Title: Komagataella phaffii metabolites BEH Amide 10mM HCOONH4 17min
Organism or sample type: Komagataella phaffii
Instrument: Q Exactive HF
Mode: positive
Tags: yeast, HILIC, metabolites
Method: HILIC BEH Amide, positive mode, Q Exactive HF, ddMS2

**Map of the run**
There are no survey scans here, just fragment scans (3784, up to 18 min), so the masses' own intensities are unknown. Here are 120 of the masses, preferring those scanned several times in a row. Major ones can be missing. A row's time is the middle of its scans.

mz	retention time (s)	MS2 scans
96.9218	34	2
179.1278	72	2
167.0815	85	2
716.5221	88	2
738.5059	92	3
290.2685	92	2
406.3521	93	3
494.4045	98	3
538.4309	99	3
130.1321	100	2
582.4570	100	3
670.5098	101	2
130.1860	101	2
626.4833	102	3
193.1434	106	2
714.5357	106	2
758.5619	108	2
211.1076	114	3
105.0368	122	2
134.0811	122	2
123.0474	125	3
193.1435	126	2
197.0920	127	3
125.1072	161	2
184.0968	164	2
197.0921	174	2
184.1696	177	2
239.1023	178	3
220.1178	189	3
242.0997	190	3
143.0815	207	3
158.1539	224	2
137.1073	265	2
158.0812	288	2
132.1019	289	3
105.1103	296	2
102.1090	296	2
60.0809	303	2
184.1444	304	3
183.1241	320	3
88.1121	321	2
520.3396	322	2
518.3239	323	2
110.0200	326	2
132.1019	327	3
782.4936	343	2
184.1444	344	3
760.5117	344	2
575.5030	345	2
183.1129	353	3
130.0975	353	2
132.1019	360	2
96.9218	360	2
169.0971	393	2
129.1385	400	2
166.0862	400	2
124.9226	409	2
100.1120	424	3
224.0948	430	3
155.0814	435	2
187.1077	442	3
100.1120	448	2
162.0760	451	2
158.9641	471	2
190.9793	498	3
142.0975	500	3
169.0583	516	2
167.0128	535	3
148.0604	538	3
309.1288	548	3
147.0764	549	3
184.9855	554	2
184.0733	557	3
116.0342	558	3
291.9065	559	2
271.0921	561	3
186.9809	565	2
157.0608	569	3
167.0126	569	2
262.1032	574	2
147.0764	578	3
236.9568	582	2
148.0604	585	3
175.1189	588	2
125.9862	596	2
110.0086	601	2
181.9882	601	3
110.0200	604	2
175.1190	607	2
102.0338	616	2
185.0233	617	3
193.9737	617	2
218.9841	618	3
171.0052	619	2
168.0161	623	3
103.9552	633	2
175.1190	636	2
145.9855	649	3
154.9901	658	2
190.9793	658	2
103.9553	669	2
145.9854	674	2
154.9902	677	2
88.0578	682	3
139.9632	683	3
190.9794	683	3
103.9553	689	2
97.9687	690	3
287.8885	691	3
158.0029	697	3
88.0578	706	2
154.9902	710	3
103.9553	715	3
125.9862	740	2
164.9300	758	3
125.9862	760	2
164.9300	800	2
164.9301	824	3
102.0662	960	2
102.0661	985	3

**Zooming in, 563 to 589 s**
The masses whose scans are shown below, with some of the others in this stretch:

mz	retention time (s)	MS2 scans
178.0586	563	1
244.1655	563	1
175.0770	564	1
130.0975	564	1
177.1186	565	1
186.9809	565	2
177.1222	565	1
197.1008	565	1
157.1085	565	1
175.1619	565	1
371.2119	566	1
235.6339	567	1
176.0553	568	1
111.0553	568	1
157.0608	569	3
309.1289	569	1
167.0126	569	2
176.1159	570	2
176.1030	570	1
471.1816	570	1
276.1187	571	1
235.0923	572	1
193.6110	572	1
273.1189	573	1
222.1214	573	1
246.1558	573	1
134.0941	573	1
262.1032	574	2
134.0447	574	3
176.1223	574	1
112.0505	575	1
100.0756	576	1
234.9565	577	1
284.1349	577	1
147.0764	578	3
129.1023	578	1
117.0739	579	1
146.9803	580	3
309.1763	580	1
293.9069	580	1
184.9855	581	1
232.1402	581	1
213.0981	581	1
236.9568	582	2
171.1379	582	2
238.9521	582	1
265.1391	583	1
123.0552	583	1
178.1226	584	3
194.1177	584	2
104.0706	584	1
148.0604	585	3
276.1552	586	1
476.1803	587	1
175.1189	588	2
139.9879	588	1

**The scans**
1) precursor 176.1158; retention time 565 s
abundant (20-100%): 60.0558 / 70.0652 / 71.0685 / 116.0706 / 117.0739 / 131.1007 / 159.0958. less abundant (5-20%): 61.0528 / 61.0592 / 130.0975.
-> Low-mass fragments fit 130.0975 C5H12N3O+, 116.0706 C5H10NO2+, 70.0652 C4H8N+. Possible markers: 70.0652 (proline immonium). Formula: undetermined. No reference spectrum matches.

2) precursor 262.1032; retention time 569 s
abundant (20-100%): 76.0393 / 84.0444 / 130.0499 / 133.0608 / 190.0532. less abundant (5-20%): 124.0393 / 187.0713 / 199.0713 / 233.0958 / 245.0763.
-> C9H16N3O6+; most likely C9H15N3O6 as [M+H]+. No structure assigned. Estimated probability 0.96. Likely class: Carboxylic acids and derivatives.
Candidates for C9H15N3O6 [M+H]+, with the chance of each: 0.45 NC(CCC(=O)NCC(=O)NCC(=O)O)C(=O)O; 0.55 other
Annotated peaks: m/z 245.0763 C9H13N2O6+ loss of NH3; m/z 199.0713 C8H11N2O4+ loss of CH5NO2; m/z 187.0713 C7H11N2O4+ loss of C2H5NO2; m/z 133.0608 C4H9N2O3+; m/z 130.0499 C5H8NO3+; m/z 124.0393 C6H6NO2+; m/z 84.0444 C4H6NO+; m/z 76.0393 C2H6NO2+

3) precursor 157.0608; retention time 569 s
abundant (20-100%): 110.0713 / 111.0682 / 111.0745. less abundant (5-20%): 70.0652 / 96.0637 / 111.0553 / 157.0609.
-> The ion is C6H9N2O3+. A better scan would help confirm this. Much of the strong signal is not assigned to this ion.

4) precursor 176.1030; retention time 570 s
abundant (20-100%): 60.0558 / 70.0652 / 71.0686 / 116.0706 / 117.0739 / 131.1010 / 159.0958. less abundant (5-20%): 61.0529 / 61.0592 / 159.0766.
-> C6H14N3O3+; most likely C6H13N3O3 as [M+H]+. No structure assigned.

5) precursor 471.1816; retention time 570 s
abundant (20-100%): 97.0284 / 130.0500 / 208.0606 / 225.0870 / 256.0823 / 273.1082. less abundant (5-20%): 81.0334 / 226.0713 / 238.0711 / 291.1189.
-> C17H31N2O13+; most likely C17H30N2O13 as [M+H]+. No structure assigned. Estimated probability 0.96.
Candidates for C17H30N2O13 [M+H]+, with the chance of each: 0.05 NC(=O)CCC(NCC1(O)OCC(O)C(OC2OC(CO)C(O)C(O)C2O)C1O)C(=O)O; 0.05 NC(=O)CCC(NCC(=O)C(O)C(OC1OC(CO)C(O)C(O)C1O)C(O)CO)C(=O)O (in silico); 0.90 other
Annotated peaks: m/z 291.1189 C11H19N2O7+; m/z 273.1082 C11H17N2O6+; m/z 256.0823 C11H14NO6+; m/z 238.0711 C11H12NO5+; m/z 226.0713 C10H12NO5+; m/z 225.0870 C10H13N2O4+; m/z 208.0606 C10H10NO4+; m/z 130.0500 C5H8NO3+; m/z 97.0284 C5H5O2+; m/z 81.0334 C5H5O+

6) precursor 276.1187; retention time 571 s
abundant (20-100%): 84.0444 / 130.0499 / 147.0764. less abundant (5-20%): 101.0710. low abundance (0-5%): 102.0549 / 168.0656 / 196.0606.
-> The ion is C10H18N3O6+. Estimated probability 1.00. Likely class: Carboxylic acids and derivatives.
Annotated peaks: m/z 147.0764 C5H11N2O3+; m/z 130.0499 C5H8NO3+; m/z 101.0710 C4H9N2O+; m/z 84.0444 C4H6NO+

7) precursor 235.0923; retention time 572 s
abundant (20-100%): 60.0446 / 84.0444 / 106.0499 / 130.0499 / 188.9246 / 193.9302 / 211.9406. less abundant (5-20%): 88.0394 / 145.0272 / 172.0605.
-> Ion formula probably C8H15N2O6+. This spectrum alone may not be enough to confirm it. Much of the strong signal is not assigned to this ion.

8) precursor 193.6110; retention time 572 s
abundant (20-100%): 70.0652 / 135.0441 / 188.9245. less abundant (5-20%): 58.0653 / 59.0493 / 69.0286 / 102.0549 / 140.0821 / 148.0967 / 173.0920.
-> Formula: undetermined. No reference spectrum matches.

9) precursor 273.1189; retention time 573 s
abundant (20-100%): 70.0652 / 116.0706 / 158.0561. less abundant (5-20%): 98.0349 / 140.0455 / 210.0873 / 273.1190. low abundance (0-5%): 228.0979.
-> C10H17N4O5+; most likely C10H16N4O5 as [M+H]+. No structure assigned. Estimated probability 0.96. Likely class: Carboxylic acids and derivatives.
Candidates for C10H16N4O5 [M+H]+, with the chance of each: 0.21 NC(CCCN=C1NC(=O)C(CC(=O)O)N1)C(=O)O (in silico); 0.79 other
Annotated peaks: m/z 273.1190 precursor; m/z 210.0873 C9H12N3O3+ loss of CH5NO2; m/z 158.0561 C5H8N3O3+; m/z 140.0455 C5H6N3O2+; m/z 116.0706 C5H10NO2+; m/z 98.0349 C3H4N3O+; m/z 70.0652 C4H8N+

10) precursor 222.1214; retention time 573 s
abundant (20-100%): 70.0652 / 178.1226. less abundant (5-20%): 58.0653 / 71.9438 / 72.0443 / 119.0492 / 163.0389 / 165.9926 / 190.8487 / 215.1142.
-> Low-mass fragments fit 72.0443 C3H6NO+, 70.0652 C4H8N+, 58.0653 C3H8N+. Possible markers: 70.0652 (proline immonium). Formula: undetermined. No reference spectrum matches.

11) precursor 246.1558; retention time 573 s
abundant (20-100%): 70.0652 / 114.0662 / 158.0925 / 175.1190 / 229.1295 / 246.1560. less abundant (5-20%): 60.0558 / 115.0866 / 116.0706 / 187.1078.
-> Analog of 2-(2-amino-5-carbamimidamidopentanamido)-3-methylpentanoic acid (CCC(C)C(NC(=O)C(N)CCCN=C(N)N)C(=O)O); mass difference -42.0470, -C3H6. Likely C9H19N5O3, observed as [M+H]+. Treat the relationship as a lead only.
Annotated peaks: m/z 246.1560 precursor; m/z 229.1295 C9H17N4O3+ loss of NH3; m/z 187.1078 C8H15N2O3+ loss of CH5N3; m/z 175.1190 C6H15N4O2+ loss of C3H5NO; m/z 158.0925 C6H12N3O2+ loss of C3H8N2O; m/z 116.0706 C5H10NO2+; m/z 115.0866 C5H11N2O+; m/z 114.0662 C4H8N3O+; m/z 70.0652 C4H8N+

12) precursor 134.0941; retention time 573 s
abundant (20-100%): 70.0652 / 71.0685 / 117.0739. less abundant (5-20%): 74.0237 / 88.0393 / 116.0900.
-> Low-mass fragments fit 88.0393 C3H6NO2+, 74.0237 C2H4NO2+, 70.0652 C4H8N+. Possible markers: 70.0652 (proline immonium). Formula: undetermined. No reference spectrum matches.

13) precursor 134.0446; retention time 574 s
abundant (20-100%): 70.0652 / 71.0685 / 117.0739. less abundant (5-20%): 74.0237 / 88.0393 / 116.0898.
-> [M+H]+ of C4H7NO4: Aspartic acid, NC(CC(=O)O)C(=O)O. Much of the strong signal is not assigned to this ion.

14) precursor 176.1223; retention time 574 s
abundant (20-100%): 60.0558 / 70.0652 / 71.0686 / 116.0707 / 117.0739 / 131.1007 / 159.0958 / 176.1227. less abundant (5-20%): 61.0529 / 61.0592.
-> Neutral losses: NH3 to 159.0958, CH3NO to 131.1007. Low-mass fragments fit 70.0652 C4H8N+. Possible markers: 70.0652 (proline immonium). Formula: undetermined. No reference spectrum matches.

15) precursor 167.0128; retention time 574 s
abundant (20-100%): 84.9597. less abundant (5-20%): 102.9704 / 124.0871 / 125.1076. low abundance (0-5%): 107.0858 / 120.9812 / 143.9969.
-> Likely inorganic or metal-containing ion. Estimated probability 0.80.

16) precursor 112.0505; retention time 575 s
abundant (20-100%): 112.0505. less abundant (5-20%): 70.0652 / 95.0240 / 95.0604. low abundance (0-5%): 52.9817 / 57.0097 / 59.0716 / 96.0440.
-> C4H6N3O+; most likely C4H5N3O as [M+H]+. No structure assigned.

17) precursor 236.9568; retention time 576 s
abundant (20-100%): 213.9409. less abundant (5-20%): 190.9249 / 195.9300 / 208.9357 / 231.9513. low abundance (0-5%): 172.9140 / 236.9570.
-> Likely inorganic or metal-containing ion. Estimated probability 0.80.

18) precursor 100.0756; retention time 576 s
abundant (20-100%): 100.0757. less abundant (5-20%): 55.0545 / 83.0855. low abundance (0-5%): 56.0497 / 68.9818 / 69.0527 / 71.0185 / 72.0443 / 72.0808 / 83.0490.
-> The ion is C5H10NO+.

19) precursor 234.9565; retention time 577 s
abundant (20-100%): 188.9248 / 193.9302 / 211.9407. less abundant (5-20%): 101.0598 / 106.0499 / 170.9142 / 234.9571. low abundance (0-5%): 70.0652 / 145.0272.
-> Likely inorganic or metal-containing ion. Estimated probability 0.80.

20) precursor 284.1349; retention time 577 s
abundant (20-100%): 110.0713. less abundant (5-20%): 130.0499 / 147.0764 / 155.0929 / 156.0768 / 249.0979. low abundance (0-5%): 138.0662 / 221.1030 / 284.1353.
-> C11H18N5O4+; most likely C11H17N5O4 as [M+H]+. No structure assigned. Estimated probability 0.98. Likely class: Carboxylic acids and derivatives.
Candidates for C11H17N5O4 [M+H]+, with the chance of each: 0.10 Histidylglutamine, NC(=O)CCC(NC(=O)C(N)Cc1c[nH]cn1)C(=O)O; 0.04 glutaminylhistidine, NC(=O)CCC(N)C(=O)NC(Cc1cnc[nH]1)C(=O)O; 0.86 other
Annotated peaks: m/z 284.1353 precursor; m/z 249.0979 C11H13N4O3+ loss of H2O + NH3; m/z 221.1030 C10H13N4O2+ loss of CH5NO2; m/z 156.0768 C6H10N3O2+; m/z 155.0929 C6H11N4O+; m/z 147.0764 C5H11N2O3+; m/z 138.0662 C6H8N3O+; m/z 130.0499 C5H8NO3+; m/z 110.0713 C5H8N3+

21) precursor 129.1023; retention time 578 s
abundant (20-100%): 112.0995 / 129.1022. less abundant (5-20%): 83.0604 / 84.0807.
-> The ion is C6H13N2O+. Estimated probability 1.00.
Candidates for C6H12N2O [M+H]+, with the chance of each: 0.07 CCC1=NCCCN1O; 0.06 1-ethyl-3-hydroxy-2-methyl-2H-imidazole, CCN1C=CN(O)C1C; 0.05 1-oxido-4-aza-1-azoniabicyclo[2.2.2]octane, [O-][N+]12CCN(CC1)CC2; 0.05 CCN1CCCC1=NO (in silico); 0.77 other
Annotated peaks: m/z 129.1022 precursor; m/z 84.0807 C5H10N+ loss of CH3NO; m/z 83.0604 C4H7N2+ loss of C2H6O

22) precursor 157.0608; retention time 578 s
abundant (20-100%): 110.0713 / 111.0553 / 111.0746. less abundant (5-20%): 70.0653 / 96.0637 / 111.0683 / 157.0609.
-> Ion formula probably C6H9N2O3+. This spectrum alone may not be enough to confirm it. Much of the strong signal is not assigned to this ion.

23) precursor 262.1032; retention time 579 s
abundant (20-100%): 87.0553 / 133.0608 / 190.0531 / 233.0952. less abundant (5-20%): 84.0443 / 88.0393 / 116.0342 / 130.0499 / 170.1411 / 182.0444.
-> [M+H]+ of C9H15N3O6; best candidate, uncertain: gamma-Glutamylasparagine, NC(=O)CC(NC(=O)CCC(N)C(=O)O)C(=O)O. Estimated probability 0.66. Likely class: Carboxylic acids and derivatives.
Candidates for C9H15N3O6 [M+H]+, with the chance of each: 0.66 gamma-Glutamylasparagine, NC(=O)CC(NC(=O)CCC(N)C(=O)O)C(=O)O; 0.03 glu-asn, NC(=O)CC(NC(=O)C(N)CCC(=O)O)C(=O)O; 0.31 other
Annotated peaks: m/z 182.0444 C8H8NO4+; m/z 133.0608 C4H9N2O3+; m/z 130.0499 C5H8NO3+; m/z 116.0342 C4H6NO3+; m/z 88.0393 C3H6NO2+; m/z 87.0553 C3H7N2O+; m/z 84.0443 C4H6NO+

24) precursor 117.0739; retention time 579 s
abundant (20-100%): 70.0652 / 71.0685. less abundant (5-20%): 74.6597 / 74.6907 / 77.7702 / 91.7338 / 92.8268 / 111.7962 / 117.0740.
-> The ion is C5H10NO2+. What was isolated is the M+1 isotope of that ion.

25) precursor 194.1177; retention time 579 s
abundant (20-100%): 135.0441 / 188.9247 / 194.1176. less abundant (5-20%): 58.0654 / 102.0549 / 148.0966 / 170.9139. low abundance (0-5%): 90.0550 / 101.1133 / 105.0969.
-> [M]+ of C11H16NO2; best candidate, uncertain: (4-carboxyphenyl)methyl-trimethylazanium, C[N+](C)(C)Cc1ccc(C(=O)O)cc1. Estimated probability 0.65.
Candidates for C11H16NO2 [M]+, with the chance of each: 0.65 (4-carboxyphenyl)methyl-trimethylazanium, C[N+](C)(C)Cc1ccc(C(=O)O)cc1; 0.03 (3-carboxyphenyl)methyl-trimethylazanium, C[N+](C)(C)Cc1cccc(C(=O)O)c1; 0.32 other
Annotated peaks: m/z 194.1176 precursor; m/z 135.0441 C8H7O2+ loss of C3H9N; m/z 102.0549 C4H8NO2+ loss of C7H8; m/z 90.0550 C3H8NO2+; m/z 58.0654 C3H8N+

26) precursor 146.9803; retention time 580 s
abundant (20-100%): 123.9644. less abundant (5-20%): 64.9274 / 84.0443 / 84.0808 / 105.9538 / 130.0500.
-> Formula: undetermined. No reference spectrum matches.

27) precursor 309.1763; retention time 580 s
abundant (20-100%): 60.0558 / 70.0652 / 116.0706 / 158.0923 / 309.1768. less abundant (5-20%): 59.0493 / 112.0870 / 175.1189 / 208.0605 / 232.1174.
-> Ion C11H25N4O6+; neutral C11H24N4O6, RDBE 2; structure open.
Annotated peaks: m/z 309.1768 precursor; m/z 232.1174 C10H18NO5+ loss of CH7N3O; m/z 175.1189 C6H15N4O2+; m/z 158.0923 C6H12N3O2+; m/z 116.0706 C5H10NO2+; m/z 112.0870 C5H10N3+; m/z 70.0652 C4H8N+; m/z 59.0493 C3H7O+

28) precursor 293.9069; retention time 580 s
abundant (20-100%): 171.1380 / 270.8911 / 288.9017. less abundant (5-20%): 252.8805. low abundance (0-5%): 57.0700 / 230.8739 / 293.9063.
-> Likely inorganic or metal-containing ion. Estimated probability 0.65.

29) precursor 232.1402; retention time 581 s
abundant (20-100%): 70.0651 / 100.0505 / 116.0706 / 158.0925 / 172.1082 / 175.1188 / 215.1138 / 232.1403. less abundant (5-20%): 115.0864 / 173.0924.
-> [M+H]+ of C8H17N5O3; a weak lead is Gly-Arg, N=C(N)NCCCC(NC(=O)CN)C(=O)O or something close to it. Estimated probability 0.62. Likely class: Carboxylic acids and derivatives.
Annotated peaks: m/z 232.1403 precursor; m/z 215.1138 C8H15N4O3+ loss of NH3; m/z 175.1188 C6H15N4O2+ loss of C2H3NO; m/z 173.0924 C7H13N2O3+ loss of CH5N3; m/z 172.1082 C7H14N3O2+ loss of CH4N2O; m/z 158.0925 C6H12N3O2+ loss of C2H6N2O; m/z 116.0706 C5H10NO2+; m/z 115.0864 C5H11N2O+; m/z 100.0505 C3H6N3O+; m/z 70.0651 C4H8N+

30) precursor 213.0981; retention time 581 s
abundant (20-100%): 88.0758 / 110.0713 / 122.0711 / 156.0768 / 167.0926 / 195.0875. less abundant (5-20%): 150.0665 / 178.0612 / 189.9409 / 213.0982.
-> Likely Gly-his, NCC(=O)NC(Cc1cnc[nH]1)C(=O)O or a close isomer (C8H12N4O3, [M+H]+). Estimated probability 0.72. Likely class: Carboxylic acids and derivatives.
Annotated peaks: m/z 213.0982 precursor; m/z 195.0875 C8H11N4O2+ loss of H2O; m/z 178.0612 C8H8N3O2+ loss of H2O + NH3; m/z 167.0926 C7H11N4O+ loss of CH2O2; m/z 156.0768 C6H10N3O2+ loss of C2H3NO; m/z 150.0665 C7H8N3O+ loss of CH5NO2; m/z 122.0711 C6H8N3+ loss of C2H5NO3; m/z 110.0713 C5H8N3+; m/z 88.0758 C4H10NO+

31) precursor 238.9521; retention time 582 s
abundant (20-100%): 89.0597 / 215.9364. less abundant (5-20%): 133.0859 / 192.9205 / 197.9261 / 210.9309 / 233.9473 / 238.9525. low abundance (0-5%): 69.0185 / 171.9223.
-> Likely inorganic or metal-containing ion. Estimated probability 0.65.

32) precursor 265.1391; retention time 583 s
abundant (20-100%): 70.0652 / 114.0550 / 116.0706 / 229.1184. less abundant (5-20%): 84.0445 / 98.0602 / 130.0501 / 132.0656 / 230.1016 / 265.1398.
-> C10H21N2O6+; most likely C10H20N2O6 as [M+H]+. No structure assigned. Estimated probability 0.92. Likely class: Carboxylic acids and derivatives.
Annotated peaks: m/z 265.1398 precursor; m/z 230.1016 C10H16NO5+ loss of H2O + NH3; m/z 229.1184 C10H17N2O4+ loss of 2 H2O; m/z 132.0656 C5H10NO3+; m/z 130.0501 C5H8NO3+; m/z 116.0706 C5H10NO2+; m/z 114.0550 C5H8NO2+; m/z 98.0602 C5H8NO+; m/z 84.0445 C4H6NO+; m/z 70.0652 C4H8N+

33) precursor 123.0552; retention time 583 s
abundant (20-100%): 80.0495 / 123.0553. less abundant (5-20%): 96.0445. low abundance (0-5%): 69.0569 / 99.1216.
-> [M+H]+ of C6H6N2O; a weak lead is Isonicotinamide, NC(=O)c1ccncc1 or something close to it. Estimated probability 0.52.
Annotated peaks: m/z 123.0553 precursor; m/z 96.0445 C5H6NO+ loss of HCN; m/z 80.0495 C5H6N+ loss of HNCO

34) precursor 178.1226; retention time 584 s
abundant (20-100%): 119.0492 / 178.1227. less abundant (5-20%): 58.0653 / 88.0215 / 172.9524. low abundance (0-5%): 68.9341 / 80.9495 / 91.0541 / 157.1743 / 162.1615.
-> Ion formula probably C11H16NO+. This spectrum alone may not be enough to confirm it. Estimated probability 0.83.
Candidates for C11H16NO [M]+, with the chance of each: 0.28 trimethyl(phenacyl)azanium, C[N+](C)(C)CC(=O)c1ccccc1; 0.17 (2-formylphenyl)methyl-trimethylazanium, C[N+](C)(C)Cc1ccccc1C=O; 0.05 (3-formylphenyl)methyl-trimethylazanium, C[N+](C)(C)Cc1cccc(C=O)c1; 0.04 [(E)-2-(4-hydroxyphenyl)ethenyl]-trimethylazanium, C[N+](C)(C)C=Cc1ccc(O)cc1; 0.46 other
Annotated peaks: m/z 178.1227 precursor; m/z 119.0492 C8H7O+ loss of C3H9N; m/z 91.0541 C7H7+ loss of C4H9NO; m/z 58.0653 C3H8N+

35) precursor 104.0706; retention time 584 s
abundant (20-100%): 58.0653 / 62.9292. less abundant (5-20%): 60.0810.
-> C4H10NO2+; most likely C4H9NO2 as [M+H]+. No structure assigned. Much of the strong signal is not assigned to this ion.

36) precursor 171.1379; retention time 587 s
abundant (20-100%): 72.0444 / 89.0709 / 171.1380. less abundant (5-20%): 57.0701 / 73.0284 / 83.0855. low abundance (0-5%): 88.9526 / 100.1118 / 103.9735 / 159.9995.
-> C10H19O2+; most likely C10H18O2 as [M+H]+. No structure assigned.

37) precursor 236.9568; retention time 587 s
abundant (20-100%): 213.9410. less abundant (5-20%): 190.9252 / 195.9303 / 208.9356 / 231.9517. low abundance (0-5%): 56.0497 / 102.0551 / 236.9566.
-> Likely inorganic or metal-containing ion. Estimated probability 0.80.

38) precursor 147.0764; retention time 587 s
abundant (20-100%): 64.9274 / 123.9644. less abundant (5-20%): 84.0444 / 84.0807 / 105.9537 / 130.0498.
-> The ion is C5H11N2O3+. Much of the strong signal is not assigned to this ion.

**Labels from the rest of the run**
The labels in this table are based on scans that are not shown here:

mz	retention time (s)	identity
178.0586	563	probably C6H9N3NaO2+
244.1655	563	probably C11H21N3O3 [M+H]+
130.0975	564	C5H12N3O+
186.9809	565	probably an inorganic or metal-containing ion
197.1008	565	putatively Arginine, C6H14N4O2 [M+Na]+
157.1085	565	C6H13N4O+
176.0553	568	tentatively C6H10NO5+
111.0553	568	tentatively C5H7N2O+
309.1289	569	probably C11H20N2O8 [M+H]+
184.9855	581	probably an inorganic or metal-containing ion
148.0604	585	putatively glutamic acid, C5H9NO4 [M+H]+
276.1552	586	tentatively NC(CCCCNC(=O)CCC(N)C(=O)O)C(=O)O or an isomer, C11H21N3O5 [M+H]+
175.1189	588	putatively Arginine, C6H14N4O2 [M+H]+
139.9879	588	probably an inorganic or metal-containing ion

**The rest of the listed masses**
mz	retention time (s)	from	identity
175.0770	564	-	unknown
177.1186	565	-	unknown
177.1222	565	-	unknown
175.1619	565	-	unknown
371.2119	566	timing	probably [2M+Na]+ of the molecule that gives 197.1008 (putatively Arginine)
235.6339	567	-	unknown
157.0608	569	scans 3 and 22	probably C6H9N2O3+ (the spectrum may be mixed)
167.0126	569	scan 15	probably an inorganic or metal-containing ion
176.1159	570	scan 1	unknown
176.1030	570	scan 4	probably C6H13N3O3 [M+H]+
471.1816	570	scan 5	probably C17H30N2O13 [M+H]+
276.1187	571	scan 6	C10H18N3O6+
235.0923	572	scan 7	tentatively C8H15N2O6+ (the spectrum may be mixed)
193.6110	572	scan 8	unknown
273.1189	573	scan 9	probably C10H16N4O5 [M+H]+
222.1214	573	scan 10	unknown
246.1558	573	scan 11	probably C9H19N5O3 [M+H]+
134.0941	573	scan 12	unknown
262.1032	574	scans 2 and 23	tentatively gamma-Glutamylasparagine, C9H15N3O6 [M+H]+
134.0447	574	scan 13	likely Aspartic acid, C4H7NO4 [M+H]+ (the spectrum may be mixed)
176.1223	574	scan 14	unknown
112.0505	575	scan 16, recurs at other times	probably C4H5N3O [M+H]+ (perhaps background, or a peak's tail)
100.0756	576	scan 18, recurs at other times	probably C5H10NO+ (perhaps background, or a peak's tail)
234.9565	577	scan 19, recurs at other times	probably an inorganic or metal-containing ion (perhaps background, or a peak's tail)
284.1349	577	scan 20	probably C11H17N5O4 [M+H]+
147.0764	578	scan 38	probably C5H11N2O3+ (the spectrum may be mixed)
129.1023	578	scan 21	C6H13N2O+
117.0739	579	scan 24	perhaps an isotope peak of C5H10NO2+
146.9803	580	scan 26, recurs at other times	unknown (perhaps background, or a peak's tail)
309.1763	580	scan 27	C11H25N4O6+
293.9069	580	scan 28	probably an inorganic or metal-containing ion
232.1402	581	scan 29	tentatively Gly-Arg or an isomer, C8H17N5O3 [M+H]+
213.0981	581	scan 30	likely Gly-his or an isomer, C8H12N4O3 [M+H]+
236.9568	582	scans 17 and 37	probably an inorganic or metal-containing ion
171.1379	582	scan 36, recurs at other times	probably C10H18O2 [M+H]+ (perhaps background, or a peak's tail)
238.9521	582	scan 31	probably an inorganic or metal-containing ion
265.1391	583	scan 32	probably C10H20N2O6 [M+H]+
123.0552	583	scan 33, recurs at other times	tentatively Isonicotinamide or an isomer, C6H6N2O [M+H]+ (perhaps background, or a peak's tail)
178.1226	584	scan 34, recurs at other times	tentatively C11H16NO+ (perhaps background, or a peak's tail)
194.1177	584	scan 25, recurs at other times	tentatively (4-carboxyphenyl)methyl-trimethylazanium, C11H16NO2 [M]+, usually a lab contaminant (perhaps background, or a peak's tail)
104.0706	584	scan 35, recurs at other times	probably C4H9NO2 [M+H]+ (the spectrum may be mixed) (perhaps background, or a peak's tail)
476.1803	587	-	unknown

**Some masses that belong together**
- At 565 s, 2 masses probably come from one molecule, putatively Arginine (C6H14N4O2): 197.1008 [M+Na]+ and 371.2119 [2M+Na]+.